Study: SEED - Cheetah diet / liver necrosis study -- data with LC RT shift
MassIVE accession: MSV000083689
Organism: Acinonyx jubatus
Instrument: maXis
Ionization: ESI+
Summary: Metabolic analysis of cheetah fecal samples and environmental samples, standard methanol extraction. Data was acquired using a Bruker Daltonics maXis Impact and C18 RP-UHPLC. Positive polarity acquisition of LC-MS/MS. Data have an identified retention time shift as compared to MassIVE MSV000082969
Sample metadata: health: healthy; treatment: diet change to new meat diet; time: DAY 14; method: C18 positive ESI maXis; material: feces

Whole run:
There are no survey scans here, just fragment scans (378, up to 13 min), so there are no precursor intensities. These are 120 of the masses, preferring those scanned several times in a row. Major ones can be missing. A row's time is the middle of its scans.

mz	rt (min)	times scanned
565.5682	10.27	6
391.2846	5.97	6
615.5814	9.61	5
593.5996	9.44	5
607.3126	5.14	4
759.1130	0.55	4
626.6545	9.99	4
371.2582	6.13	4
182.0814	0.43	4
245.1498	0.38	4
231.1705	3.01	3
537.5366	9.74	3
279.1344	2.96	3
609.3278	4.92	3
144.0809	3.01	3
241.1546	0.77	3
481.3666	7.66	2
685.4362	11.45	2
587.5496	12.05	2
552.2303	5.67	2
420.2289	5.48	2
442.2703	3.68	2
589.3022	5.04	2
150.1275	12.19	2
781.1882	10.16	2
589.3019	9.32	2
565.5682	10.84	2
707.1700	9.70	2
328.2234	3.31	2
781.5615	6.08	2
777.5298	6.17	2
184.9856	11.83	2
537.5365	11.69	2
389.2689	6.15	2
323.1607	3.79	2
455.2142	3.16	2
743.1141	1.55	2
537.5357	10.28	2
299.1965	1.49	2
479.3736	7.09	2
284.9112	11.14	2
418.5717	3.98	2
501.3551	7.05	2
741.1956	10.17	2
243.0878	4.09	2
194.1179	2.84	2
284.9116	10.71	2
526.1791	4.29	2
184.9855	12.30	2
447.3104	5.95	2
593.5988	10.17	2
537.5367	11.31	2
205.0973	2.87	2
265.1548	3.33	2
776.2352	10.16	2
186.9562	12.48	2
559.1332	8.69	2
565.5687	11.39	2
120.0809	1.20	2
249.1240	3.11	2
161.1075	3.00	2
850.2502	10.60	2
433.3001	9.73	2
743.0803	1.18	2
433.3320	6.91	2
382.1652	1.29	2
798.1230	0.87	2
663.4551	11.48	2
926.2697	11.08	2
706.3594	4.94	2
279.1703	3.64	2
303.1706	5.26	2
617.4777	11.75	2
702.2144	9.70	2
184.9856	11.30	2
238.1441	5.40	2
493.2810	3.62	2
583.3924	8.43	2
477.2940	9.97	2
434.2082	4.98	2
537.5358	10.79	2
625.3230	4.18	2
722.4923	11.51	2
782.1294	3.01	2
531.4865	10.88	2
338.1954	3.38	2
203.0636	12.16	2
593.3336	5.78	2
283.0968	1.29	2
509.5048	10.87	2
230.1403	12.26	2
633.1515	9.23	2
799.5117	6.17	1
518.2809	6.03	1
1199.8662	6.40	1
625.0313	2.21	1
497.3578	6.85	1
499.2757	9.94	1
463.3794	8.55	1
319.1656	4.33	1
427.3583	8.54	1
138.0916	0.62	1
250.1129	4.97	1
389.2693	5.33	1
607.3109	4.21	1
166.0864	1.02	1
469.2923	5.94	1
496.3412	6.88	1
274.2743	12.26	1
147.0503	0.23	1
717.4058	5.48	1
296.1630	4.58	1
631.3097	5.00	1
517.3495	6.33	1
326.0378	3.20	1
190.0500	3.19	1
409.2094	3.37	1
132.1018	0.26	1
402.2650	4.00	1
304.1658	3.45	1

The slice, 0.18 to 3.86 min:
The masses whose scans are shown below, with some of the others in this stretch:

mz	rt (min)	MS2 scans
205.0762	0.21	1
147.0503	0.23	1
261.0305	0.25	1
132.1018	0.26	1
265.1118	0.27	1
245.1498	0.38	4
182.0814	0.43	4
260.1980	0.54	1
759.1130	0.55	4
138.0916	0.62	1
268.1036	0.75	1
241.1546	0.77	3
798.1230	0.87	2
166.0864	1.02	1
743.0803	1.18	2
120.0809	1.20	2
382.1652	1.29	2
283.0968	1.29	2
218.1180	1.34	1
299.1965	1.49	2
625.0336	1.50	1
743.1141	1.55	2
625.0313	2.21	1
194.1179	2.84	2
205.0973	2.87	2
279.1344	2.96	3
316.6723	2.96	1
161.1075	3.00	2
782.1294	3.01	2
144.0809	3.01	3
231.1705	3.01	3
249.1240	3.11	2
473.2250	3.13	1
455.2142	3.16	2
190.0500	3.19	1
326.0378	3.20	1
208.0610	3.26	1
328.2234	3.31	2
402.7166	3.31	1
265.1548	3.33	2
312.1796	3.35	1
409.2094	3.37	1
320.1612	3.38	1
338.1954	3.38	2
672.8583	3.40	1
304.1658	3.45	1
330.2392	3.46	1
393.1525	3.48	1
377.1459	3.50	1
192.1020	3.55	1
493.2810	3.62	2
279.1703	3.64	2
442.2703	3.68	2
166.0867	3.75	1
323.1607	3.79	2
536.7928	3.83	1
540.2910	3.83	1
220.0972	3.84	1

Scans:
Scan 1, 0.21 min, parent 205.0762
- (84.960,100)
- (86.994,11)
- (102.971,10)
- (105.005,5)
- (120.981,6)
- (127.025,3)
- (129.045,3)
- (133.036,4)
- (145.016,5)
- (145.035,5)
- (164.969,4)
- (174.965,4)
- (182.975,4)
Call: Reads as inorganic or metal-containing ion. A better scan would help confirm this. (p = 0.68)

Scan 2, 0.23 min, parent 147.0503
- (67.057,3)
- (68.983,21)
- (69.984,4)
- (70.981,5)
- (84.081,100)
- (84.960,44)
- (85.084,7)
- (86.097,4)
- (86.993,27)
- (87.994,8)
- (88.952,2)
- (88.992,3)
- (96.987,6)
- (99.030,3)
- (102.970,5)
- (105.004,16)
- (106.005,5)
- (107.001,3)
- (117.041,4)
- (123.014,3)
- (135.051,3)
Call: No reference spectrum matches. Formula: undetermined. Losses from the precursor: C3H6 to 105.004.

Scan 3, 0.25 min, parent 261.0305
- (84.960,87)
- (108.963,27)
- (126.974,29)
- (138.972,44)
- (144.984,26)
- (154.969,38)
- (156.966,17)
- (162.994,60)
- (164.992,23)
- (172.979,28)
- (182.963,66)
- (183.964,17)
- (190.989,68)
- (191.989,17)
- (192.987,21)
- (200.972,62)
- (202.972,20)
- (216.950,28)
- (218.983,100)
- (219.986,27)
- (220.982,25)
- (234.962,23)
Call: Reads as inorganic or metal-containing ion. A better scan would help confirm this. (p = 0.78)

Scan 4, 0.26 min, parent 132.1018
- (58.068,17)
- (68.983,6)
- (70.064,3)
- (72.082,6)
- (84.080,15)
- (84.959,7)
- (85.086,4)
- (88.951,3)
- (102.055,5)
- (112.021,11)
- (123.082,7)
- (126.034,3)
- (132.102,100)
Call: C6H14NO2+; most likely C6H13NO2 as [M+H]+. No structure assigned.

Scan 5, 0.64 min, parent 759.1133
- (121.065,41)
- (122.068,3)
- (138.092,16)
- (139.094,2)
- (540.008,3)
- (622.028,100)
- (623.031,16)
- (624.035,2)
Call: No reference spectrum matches. Formula: undetermined. Fragments with one fitting formula: 138.092 C8H12NO+, 121.065 C8H9O+.

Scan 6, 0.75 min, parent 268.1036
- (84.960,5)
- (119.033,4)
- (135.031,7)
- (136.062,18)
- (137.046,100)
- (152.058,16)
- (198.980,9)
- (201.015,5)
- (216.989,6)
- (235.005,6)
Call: C10H14N5O4+; most likely C10H13N5O4 as [M+H]+. No structure assigned. (p = 0.86). Class: Purine nucleosides. A better scan would help confirm this.
Structure candidates for C10H13N5O4 [M+H]+, most likely first: Adenosine, Nc1ncnc2c1ncn2C1OC(CO)C(O)C1O (0.31) | none of these (0.69)
Annotated peaks: 152.058 = C7H8N2O2+• | 137.046 = C5H5N4O+ (loss of C5H9NO3) | 136.062 = C5H6N5+ (loss of C5H8O4) | 119.033 = C4H7O4+ (loss of C6H7N5)

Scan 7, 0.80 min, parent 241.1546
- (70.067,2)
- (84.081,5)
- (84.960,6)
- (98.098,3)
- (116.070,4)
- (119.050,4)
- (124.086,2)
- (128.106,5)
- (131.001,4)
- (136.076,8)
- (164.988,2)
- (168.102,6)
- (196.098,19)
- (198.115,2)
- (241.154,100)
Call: Tentative composition C12H21N2O3+. (p = 0.76).
Annotated peaks: 241.154 = C12H21N2O3+ (precursor) | 196.098 = C10H14NO3+ (loss of C2H7N) | 168.102 = C9H14NO2+ (loss of C3H7NO) | 136.076 = C8H10NO+ (loss of C4H11NO2) | 128.106 = C7H14NO+ (loss of C5H7NO2) | 116.070 = C5H10NO2+ (loss of C7H11NO) | 84.081 = C5H10N+ (loss of C7H11NO3)

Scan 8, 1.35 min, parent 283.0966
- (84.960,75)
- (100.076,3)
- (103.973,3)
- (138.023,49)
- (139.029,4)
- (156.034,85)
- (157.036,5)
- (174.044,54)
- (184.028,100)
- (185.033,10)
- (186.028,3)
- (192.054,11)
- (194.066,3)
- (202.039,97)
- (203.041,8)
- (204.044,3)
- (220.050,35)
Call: Likely calcium adduct ion: CaC11H19N2O4+. (p = 0.78)

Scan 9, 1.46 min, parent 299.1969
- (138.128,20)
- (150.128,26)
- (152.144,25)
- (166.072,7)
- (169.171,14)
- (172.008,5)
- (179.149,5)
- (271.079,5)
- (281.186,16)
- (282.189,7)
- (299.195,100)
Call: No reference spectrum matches. Formula: undetermined. Losses from the precursor: H2O to 281.186. Fragments with one fitting formula: 150.128 C10H16N+, 138.128 C9H16N+.

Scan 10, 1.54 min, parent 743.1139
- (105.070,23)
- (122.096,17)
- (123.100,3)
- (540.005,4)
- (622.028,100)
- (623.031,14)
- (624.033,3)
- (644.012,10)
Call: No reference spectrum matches. Formula: undetermined. Fragments with one fitting formula: 122.096 C8H12N+, 105.070 C8H9+.

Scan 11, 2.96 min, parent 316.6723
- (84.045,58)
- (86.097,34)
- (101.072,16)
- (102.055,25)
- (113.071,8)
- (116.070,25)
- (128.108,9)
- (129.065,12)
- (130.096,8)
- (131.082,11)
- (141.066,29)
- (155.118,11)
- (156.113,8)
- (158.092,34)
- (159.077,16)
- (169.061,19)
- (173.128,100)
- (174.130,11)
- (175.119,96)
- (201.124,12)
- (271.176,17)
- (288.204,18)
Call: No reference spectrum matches. Formula: undetermined. Fragments with one fitting formula: 116.070 C5H10NO2+, 113.071 C5H9N2O+, 102.055 C4H8NO2+, 101.072 C4H9N2O+, 84.045 C4H6NO+.

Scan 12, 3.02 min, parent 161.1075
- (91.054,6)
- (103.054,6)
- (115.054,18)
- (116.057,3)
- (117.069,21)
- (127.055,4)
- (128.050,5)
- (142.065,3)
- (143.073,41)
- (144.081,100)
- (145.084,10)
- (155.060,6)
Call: Likely Tryptamine, NCCc1c[nH]c2ccccc12 (C10H12N2, [M+H]+). (p = 0.83). Class: Indoles and derivatives.
Structure candidates for C10H12N2 [M+H]+, most likely first: Tryptamine, NCCc1c[nH]c2ccccc12 (0.83) | none of these (0.17)
Annotated peaks: 144.081 = C10H10N+ (loss of NH3) | 143.073 = C10H9N+• | 115.054 = C9H7+ (loss of CH6N2) | 103.054 = C8H7+ (loss of C2H6N2) | 91.054 = C7H7+ (loss of C3H6N2)

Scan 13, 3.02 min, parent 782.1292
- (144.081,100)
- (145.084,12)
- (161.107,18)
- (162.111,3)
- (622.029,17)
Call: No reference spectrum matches. Formula: undetermined. Fragments with one fitting formula: 161.107 C10H13N2+, 144.081 C10H10N+.

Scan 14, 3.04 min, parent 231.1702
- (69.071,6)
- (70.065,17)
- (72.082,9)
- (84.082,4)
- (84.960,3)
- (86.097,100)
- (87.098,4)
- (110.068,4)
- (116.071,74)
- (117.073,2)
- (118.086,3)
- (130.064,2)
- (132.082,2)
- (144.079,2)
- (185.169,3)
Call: Tentatively H-Ile-Val-OH, CCC(C)C(N)C(=O)NC(C(=O)O)C(C)C or a related isomer (C11H22N2O3, [M+H]+). (p = 0.59). Class: Carboxylic acids and derivatives.
Structure candidates for C11H22N2O3 [M+H]+, most likely first: H-Ile-Val-OH, CCC(C)C(N)C(=O)NC(C(=O)O)C(C)C (0.11) | Leucylvaline, CC(C)CC(N)C(=O)NC(C(=O)O)C(C)C (0.09) | none of these (0.80)
Annotated peaks: 116.071 = C5H10NO2+ (loss of C6H13NO) | 86.097 = C5H12N+ (loss of C6H11NO3) | 84.082 = C5H10N+ (loss of C6H13NO3) | 70.065 = C4H8N+ (loss of C7H15NO3) | 69.071 = C5H9+ (loss of C6H14N2O3)

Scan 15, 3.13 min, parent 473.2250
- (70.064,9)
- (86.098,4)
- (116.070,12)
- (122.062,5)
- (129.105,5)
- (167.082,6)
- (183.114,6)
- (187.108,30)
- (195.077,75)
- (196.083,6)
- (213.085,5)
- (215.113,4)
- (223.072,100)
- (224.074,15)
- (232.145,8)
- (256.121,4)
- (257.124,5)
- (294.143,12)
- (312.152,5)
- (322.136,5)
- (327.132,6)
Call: Tentative composition C20H33N4O9+. This ion alone may not settle the call. (p = 0.58).
Annotated peaks: 257.124 = C10H17N4O4+ | 232.145 = C13H18N3O+ | 215.113 = C8H15N4O3+ | 195.077 = C9H11N2O3+ | 187.108 = C8H15N2O3+ | 167.082 = C8H11N2O2+ | 116.070 = C5H10NO2+ | 70.064 = C4H8N+

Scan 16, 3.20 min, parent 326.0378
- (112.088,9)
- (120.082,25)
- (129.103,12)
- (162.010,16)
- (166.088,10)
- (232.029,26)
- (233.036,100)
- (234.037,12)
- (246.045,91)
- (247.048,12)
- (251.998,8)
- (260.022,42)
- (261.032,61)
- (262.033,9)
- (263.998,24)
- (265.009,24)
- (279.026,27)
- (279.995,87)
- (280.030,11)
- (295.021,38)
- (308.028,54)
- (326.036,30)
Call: Likely Urothion, CSc1c(C(O)CO)sc2nc3nc(N)[nH]c(=O)c3nc12 (C11H11N5O3S2, [M+H]+). (p = 0.77).
Structure candidates for C11H11N5O3S2 [M+H]+, most likely first: Urothion, CSc1c(C(O)CO)sc2nc3nc(N)[nH]c(=O)c3nc12 (0.77) | none of these (0.23)
Annotated peaks: 326.036 = C11H12N5O3S2+ (precursor) | 308.028 = C11H10N5O2S2+ (loss of H2O) | 279.995 = C9H6N5O2S2+ (loss of C2H6O) | 265.009 = C9H7N5OS2+• | 261.032 = C10H7N5O2S+• | 246.045 = C10H8N5OS+ (loss of CH4O2S) | 233.036 = C9H7N5OS+• | 232.029 = C9H6N5OS+ (loss of C2H6O2S)

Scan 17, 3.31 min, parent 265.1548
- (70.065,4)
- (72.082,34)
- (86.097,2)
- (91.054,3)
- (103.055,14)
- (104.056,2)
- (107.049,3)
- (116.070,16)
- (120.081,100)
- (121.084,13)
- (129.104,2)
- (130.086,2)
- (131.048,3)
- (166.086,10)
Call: C14H21N2O3+; most likely C14H20N2O3 as [M+H]+. No structure assigned. (p = 0.97). Class: Carboxylic acids and derivatives.
Structure candidates for C14H20N2O3 [M+H]+, most likely first: Valylphenylalanine, CC(C)C(N)C(=O)NC(Cc1ccccc1)C(=O)O (0.10) | none of these (0.90)
Annotated peaks: 166.086 = C9H12NO2+ (loss of C5H9NO) | 120.081 = C8H10N+ (loss of C6H11NO3) | 116.070 = C5H10NO2+ (loss of C9H11NO) | 103.055 = C8H7+ (loss of C6H14N2O3) | 72.082 = C4H10N+ (loss of C10H11NO3) | 70.065 = C4H8N+ (loss of C10H13NO3)

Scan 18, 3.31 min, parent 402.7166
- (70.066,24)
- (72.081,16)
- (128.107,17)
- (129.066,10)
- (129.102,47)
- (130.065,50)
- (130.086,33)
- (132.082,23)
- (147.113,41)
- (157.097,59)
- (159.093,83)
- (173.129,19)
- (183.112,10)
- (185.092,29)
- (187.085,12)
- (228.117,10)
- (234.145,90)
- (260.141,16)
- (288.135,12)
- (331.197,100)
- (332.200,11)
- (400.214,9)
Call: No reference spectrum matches. Formula: undetermined. Fragments with one fitting formula: 173.129 C8H17N2O2+, 157.097 C7H13N2O2+, 147.113 C6H15N2O2+, 130.086 C6H12NO2+, 130.065 C9H8N+, 129.102 C6H13N2O+, 129.066 C5H9N2O2+, 72.081 C4H10N+.

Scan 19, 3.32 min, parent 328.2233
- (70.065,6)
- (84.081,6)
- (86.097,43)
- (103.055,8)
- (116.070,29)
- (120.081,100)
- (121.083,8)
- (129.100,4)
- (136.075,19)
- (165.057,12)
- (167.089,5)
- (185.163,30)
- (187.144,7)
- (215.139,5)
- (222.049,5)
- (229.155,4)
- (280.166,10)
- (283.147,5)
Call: C16H30N3O4+; most likely C16H29N3O4 as [M+H]+. No structure assigned. (p = 0.96). Class: Carboxylic acids and derivatives.
Structure candidates for C16H29N3O4 [M+H]+, most likely first: Val-Ile-Pro, CCC(C)C(NC(=O)C(N)C(C)C)C(=O)N1CCCC1C(=O)O (0.15) | Val-Leu-Pro, CC(C)CC(NC(=O)C(N)C(C)C)C(=O)N1CCCC1C(=O)O (0.14) | Leu-Val-Pro, CC(C)CC(N)C(=O)NC(C(=O)N1CCCC1C(=O)O)C(C)C (0.08) | Ile-Val-Pro, CCC(C)C(N)C(=O)NC(C(=O)N1CCCC1C(=O)O)C(C)C (0.05) | none of these (0.58)
Annotated peaks: 280.166 = C14H22N3O3+ | 215.139 = C10H19N2O3+ (loss of C6H11NO) | 187.144 = C9H19N2O2+ (loss of C7H11NO2) | 165.057 = C12H7N+• | 136.075 = C8H10NO+ (loss of C8H20N2O3) | 120.081 = C8H10N+ | 116.070 = C5H10NO2+ | 86.097 = C5H12N+ | 84.081 = C5H10N+ | 70.065 = C4H8N+

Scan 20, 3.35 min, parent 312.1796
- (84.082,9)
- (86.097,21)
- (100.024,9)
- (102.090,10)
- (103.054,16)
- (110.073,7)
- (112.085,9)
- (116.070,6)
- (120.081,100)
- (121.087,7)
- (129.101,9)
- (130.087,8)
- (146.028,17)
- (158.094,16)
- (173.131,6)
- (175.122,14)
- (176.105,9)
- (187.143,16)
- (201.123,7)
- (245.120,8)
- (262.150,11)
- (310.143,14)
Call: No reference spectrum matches. Candidate ion formulas, none certain: C16H26NO5+ 0.12. Fragments with one fitting formula: 130.087 C6H12NO2+, 120.081 C8H10N+, 116.070 C5H10NO2+, 103.054 C8H7+, 86.097 C5H12N+.

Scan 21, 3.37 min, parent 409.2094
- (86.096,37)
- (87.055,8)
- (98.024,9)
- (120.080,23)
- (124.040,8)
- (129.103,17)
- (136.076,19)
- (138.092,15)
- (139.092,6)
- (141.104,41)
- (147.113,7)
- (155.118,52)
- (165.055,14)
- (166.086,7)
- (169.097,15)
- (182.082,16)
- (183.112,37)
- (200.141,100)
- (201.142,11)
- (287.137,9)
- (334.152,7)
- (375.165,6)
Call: Tentatively Asn-Leu-Tyr, CC(C)CC(NC(=O)C(N)CC(N)=O)C(=O)NC(Cc1ccc(O)cc1)C(=O)O or a related isomer (C19H28N4O6, [M+H]+). (p = 0.52). Class: Polypeptides.
Structure candidates for C19H28N4O6 [M+H]+, most likely first: Asn-Leu-Tyr, CC(C)CC(NC(=O)C(N)CC(N)=O)C(=O)NC(Cc1ccc(O)cc1)C(=O)O (0.42) | Asn-Ile-Tyr, CCC(C)C(NC(=O)C(N)CC(N)=O)C(=O)NC(Cc1ccc(O)cc1)C(=O)O (0.10) | none of these (0.48)
Annotated peaks: 183.112 = C9H15N2O2+ | 182.082 = C9H12NO3+ | 169.097 = C8H13N2O2+ | 166.086 = C9H12NO2+ | 165.055 = C9H9O3+ | 155.118 = C8H15N2O+ | 147.113 = C6H15N2O2+ | 138.092 = C8H12NO+ | 136.076 = C8H10NO+ | 129.103 = C6H13N2O+ | 124.040 = C6H6NO2+ | 120.080 = C8H10N+ | 98.024 = C4H4NO2+ | 87.055 = C3H7N2O+ | 86.096 = C5H12N+

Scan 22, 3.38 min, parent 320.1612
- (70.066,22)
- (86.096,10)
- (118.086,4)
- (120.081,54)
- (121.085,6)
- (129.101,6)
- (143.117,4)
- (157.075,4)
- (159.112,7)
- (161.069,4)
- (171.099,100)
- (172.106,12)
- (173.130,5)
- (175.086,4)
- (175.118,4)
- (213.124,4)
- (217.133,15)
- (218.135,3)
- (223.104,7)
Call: Ion formula C16H22N3O4+; adduct and structure open.

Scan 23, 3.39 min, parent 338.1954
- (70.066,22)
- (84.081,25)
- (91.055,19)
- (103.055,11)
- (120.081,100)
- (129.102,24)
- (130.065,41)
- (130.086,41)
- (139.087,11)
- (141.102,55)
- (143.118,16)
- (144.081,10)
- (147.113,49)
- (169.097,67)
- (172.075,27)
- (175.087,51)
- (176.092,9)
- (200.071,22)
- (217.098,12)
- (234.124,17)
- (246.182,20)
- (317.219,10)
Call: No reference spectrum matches. Formula: undetermined. Fragments with one fitting formula: 147.113 C6H15N2O2+, 144.081 C10H10N+, 141.102 C7H13N2O+, 139.087 C7H11N2O+, 130.065 C9H8N+, 129.102 C6H13N2O+, 120.081 C8H10N+, 91.055 C7H7+, 84.081 C5H10N+, 70.066 C4H8N+.

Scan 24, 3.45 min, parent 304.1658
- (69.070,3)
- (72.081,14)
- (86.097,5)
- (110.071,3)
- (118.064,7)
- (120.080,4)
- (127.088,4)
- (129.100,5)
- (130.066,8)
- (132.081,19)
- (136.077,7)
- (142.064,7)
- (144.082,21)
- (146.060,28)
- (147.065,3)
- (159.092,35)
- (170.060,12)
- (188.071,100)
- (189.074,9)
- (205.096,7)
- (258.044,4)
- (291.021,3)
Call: Tentatively Val-trp, CC(C)C(N)C(=O)NC(Cc1c[nH]c2ccccc12)C(=O)O or a related isomer (C16H21N3O3, [M+H]+). (p = 0.62). Class: Carboxylic acids and derivatives.
Annotated peaks: 205.096 = C11H13N2O2+ (loss of C5H9NO) | 188.071 = C11H10NO2+ (loss of C5H12N2O) | 170.060 = C11H8NO+ (loss of C5H14N2O2) | 159.092 = C10H11N2+ (loss of C6H11NO3) | 146.060 = C9H8NO+ (loss of C7H14N2O2) | 132.081 = C9H10N+ (loss of C7H12N2O3) | 118.064 = C8H8N+ (loss of C8H14N2O3) | 86.097 = C5H12N+ | 72.081 = C4H10N+

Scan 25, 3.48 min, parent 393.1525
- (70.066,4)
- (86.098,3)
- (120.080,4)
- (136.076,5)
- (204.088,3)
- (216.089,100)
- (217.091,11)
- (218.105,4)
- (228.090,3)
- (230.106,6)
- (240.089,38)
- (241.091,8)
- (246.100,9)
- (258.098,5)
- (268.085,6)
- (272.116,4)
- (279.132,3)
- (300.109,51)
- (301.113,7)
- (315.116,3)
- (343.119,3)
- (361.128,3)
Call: Tentatively COC(=O)NC(C(=O)OC)C(O)Cc1c(C)nc2n(C)c3nc[nH]c3c(=O)n12 (C16H20N6O6, [M+H]+). (p = 0.65). Class: Carboxylic acids and derivatives.
Structure candidates for C16H20N6O6 [M+H]+, most likely first: COC(=O)NC(C(=O)OC)C(O)Cc1c(C)nc2n(C)c3nc[nH]c3c(=O)n12 (0.65) | COC(=O)NC(CC(O)c1c(C)nc2n(C)c3nc[nH]c3c(=O)n12)C(=O)OC (in silico) (0.03) | none of these (0.32)
Annotated peaks: 300.109 = C14H14N5O3+ (loss of C2H7NO3) | 240.089 = C12H10N5O+ (loss of C4H11NO5) | 216.089 = C10H10N5O+ (loss of C6H11NO5) | 136.076 = C8H10NO+

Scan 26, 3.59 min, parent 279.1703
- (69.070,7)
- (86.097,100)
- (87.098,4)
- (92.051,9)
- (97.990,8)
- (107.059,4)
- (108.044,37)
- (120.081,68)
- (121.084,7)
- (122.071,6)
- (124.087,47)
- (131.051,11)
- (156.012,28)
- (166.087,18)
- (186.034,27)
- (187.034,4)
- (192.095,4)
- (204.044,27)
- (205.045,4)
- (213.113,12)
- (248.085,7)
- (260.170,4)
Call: Tentatively H-Ile-Phe, CCC(C)C(N)C(=O)NC(Cc1ccccc1)C(=O)O or a related isomer (C15H22N2O3, [M+H]+). (p = 0.56). Class: Carboxylic acids and derivatives.
Structure candidates for C15H22N2O3 [M+H]+, most likely first: H-Ile-Phe, CCC(C)C(N)C(=O)NC(Cc1ccccc1)C(=O)O (0.27) | H-Leu-Phe-OH, CC(C)CC(N)C(=O)NC(Cc1ccccc1)C(=O)O (0.07) | none of these (0.66)
Annotated peaks: 166.087 = C9H12NO2+ (loss of C6H11NO) | 120.081 = C8H10N+ (loss of C7H13NO3) | 108.044 = C6H6NO+ (loss of C9H17NO2) | 86.097 = C5H12N+ (loss of C10H11NO3) | 69.070 = C5H9+

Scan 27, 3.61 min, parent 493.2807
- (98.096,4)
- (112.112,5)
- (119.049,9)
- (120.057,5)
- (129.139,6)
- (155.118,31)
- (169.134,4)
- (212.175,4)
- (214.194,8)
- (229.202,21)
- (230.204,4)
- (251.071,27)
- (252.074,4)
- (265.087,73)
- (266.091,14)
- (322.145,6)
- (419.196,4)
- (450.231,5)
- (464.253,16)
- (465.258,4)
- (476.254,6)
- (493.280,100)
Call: Tentatively O=C1C2c3cc(ccc3OC2c2ccc(O)cc2)C2CC(O)=NCCCN1CCCCNCCCN2 or a related isomer (C28H36N4O4, [M+H]+). (p = 0.51). Class: 2-arylbenzofuran flavonoids.
Structure candidates for C28H36N4O4 [M+H]+, most likely first: O=C1C2c3cc(ccc3OC2c2ccc(O)cc2)C2CC(O)=NCCCN1CCCCNCCCN2 (0.35) | O=C1CC2NCCCNCCCCN(CCCN1)C(=O)C=Cc1ccc(O)c(c1)Oc1ccc2cc1 (0.12) | O=C1CC2NCCCNCCCCN(CCCN1)C(=O)C1c3c(cccc32)OC1c1ccc(O)cc1 (0.11) | O=C1CC2NCCCCNCCCN(CCCN1)C(=O)C1c3cc2ccc3OC1c1ccc(O)cc1 (0.06) | none of these (0.36)
Annotated peaks: 493.280 = C28H37N4O4+ (precursor) | 476.254 = C28H34N3O4+ (loss of NH3) | 464.253 = C27H34N3O4+ (loss of CH3N) | 419.196 = C25H27N2O4+ (loss of C3H10N2) | 265.087 = C17H13O3+ | 251.071 = C16H11O3+ | 229.202 = C11H25N4O+ | 212.175 = C11H22N3O+ | 169.134 = C9H17N2O+ | 155.118 = C8H15N2O+ | 129.139 = C7H17N2+ | 119.049 = C8H7O+ | 112.112 = C7H14N+ | 98.096 = C6H12N+

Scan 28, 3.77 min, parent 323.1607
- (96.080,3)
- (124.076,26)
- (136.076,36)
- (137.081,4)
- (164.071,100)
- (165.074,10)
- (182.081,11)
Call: Tentative composition C16H23N2O5+. (p = 0.51).
Annotated peaks: 182.081 = C9H12NO3+ (loss of C7H11NO2) | 164.071 = C9H10NO2+ (loss of C7H13NO3) | 136.076 = C8H10NO+ (loss of C8H13NO4) | 124.076 = C7H10NO+ (loss of C9H13NO4)

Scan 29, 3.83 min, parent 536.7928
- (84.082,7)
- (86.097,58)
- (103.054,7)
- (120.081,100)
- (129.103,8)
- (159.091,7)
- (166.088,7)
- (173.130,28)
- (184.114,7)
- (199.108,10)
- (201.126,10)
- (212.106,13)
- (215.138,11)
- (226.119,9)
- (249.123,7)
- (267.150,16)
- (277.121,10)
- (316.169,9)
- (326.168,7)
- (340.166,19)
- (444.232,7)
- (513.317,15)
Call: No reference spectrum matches. Formula: undetermined. Fragments with one fitting formula: 159.091 C10H11N2+, 120.081 C8H10N+, 103.054 C8H7+, 86.097 C5H12N+.

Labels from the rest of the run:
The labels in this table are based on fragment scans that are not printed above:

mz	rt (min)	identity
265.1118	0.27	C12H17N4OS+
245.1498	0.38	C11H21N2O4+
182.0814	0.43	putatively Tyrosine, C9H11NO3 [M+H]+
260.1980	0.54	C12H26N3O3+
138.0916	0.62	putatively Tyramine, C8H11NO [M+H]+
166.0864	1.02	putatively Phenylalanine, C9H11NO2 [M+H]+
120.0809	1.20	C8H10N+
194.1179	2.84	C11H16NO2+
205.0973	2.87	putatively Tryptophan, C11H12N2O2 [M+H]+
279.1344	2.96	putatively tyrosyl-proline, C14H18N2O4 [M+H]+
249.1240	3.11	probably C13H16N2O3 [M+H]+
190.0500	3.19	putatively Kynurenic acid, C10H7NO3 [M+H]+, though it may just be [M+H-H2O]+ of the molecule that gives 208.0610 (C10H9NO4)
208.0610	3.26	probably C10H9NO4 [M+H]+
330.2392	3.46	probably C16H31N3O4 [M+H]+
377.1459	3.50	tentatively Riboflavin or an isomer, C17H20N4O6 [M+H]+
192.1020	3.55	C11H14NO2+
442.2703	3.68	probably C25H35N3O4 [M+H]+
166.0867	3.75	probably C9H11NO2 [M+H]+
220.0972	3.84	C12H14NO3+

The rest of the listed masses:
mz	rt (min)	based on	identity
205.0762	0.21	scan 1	probably an inorganic or metal-containing ion
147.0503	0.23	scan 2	not assigned
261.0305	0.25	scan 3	probably an inorganic or metal-containing ion
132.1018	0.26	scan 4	probably C6H13NO2 [M+H]+
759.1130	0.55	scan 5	not assigned
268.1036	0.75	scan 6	probably C10H13N5O4 [M+H]+
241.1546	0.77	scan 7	tentatively C12H21N2O3+
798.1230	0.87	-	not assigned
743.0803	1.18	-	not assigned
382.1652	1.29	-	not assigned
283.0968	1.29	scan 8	probably a calcium adduct ion
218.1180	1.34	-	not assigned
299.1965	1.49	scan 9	not assigned
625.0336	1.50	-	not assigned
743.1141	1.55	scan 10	not assigned
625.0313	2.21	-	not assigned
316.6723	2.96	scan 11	not assigned
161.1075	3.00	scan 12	likely Tryptamine, C10H12N2 [M+H]+
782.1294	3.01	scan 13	not assigned
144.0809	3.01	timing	probably [M+H-NH3]+ of the molecule that gives 161.1075 (likely Tryptamine)
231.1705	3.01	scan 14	tentatively H-Ile-Val-OH or an isomer, C11H22N2O3 [M+H]+
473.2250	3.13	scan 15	tentatively C20H33N4O9+
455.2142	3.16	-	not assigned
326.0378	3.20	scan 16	likely Urothion, C11H11N5O3S2 [M+H]+
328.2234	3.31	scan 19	probably C16H29N3O4 [M+H]+
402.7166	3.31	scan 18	not assigned
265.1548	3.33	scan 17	probably C14H20N2O3 [M+H]+
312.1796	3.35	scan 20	not assigned
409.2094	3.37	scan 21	tentatively Asn-Leu-Tyr or an isomer, C19H28N4O6 [M+H]+
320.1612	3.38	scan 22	probably C16H22N3O4+
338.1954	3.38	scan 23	not assigned
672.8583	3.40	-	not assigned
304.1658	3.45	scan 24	tentatively Val-trp or an isomer, C16H21N3O3 [M+H]+
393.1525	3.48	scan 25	tentatively COC(=O)NC(C(=O)OC)C(O)Cc1c(C)nc2n(C)c3nc[nH]c3c(=O)n12, C16H20N6O6 [M+H]+
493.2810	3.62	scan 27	tentatively O=C1C2c3cc(ccc3OC2c2ccc(O)cc2)C2CC(O)=NCCCN1CCCCNCCCN2 or an isomer, C28H36N4O4 [M+H]+
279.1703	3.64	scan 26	tentatively H-Ile-Phe or an isomer, C15H22N2O3 [M+H]+
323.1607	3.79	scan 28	tentatively C16H23N2O5+
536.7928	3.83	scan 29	not assigned
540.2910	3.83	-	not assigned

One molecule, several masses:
- At 3.00 min, 2 masses probably come from one molecule, likely Tryptamine (C10H12N2): 161.1075 [M+H]+ and 144.0809 [M+H-NH3]+.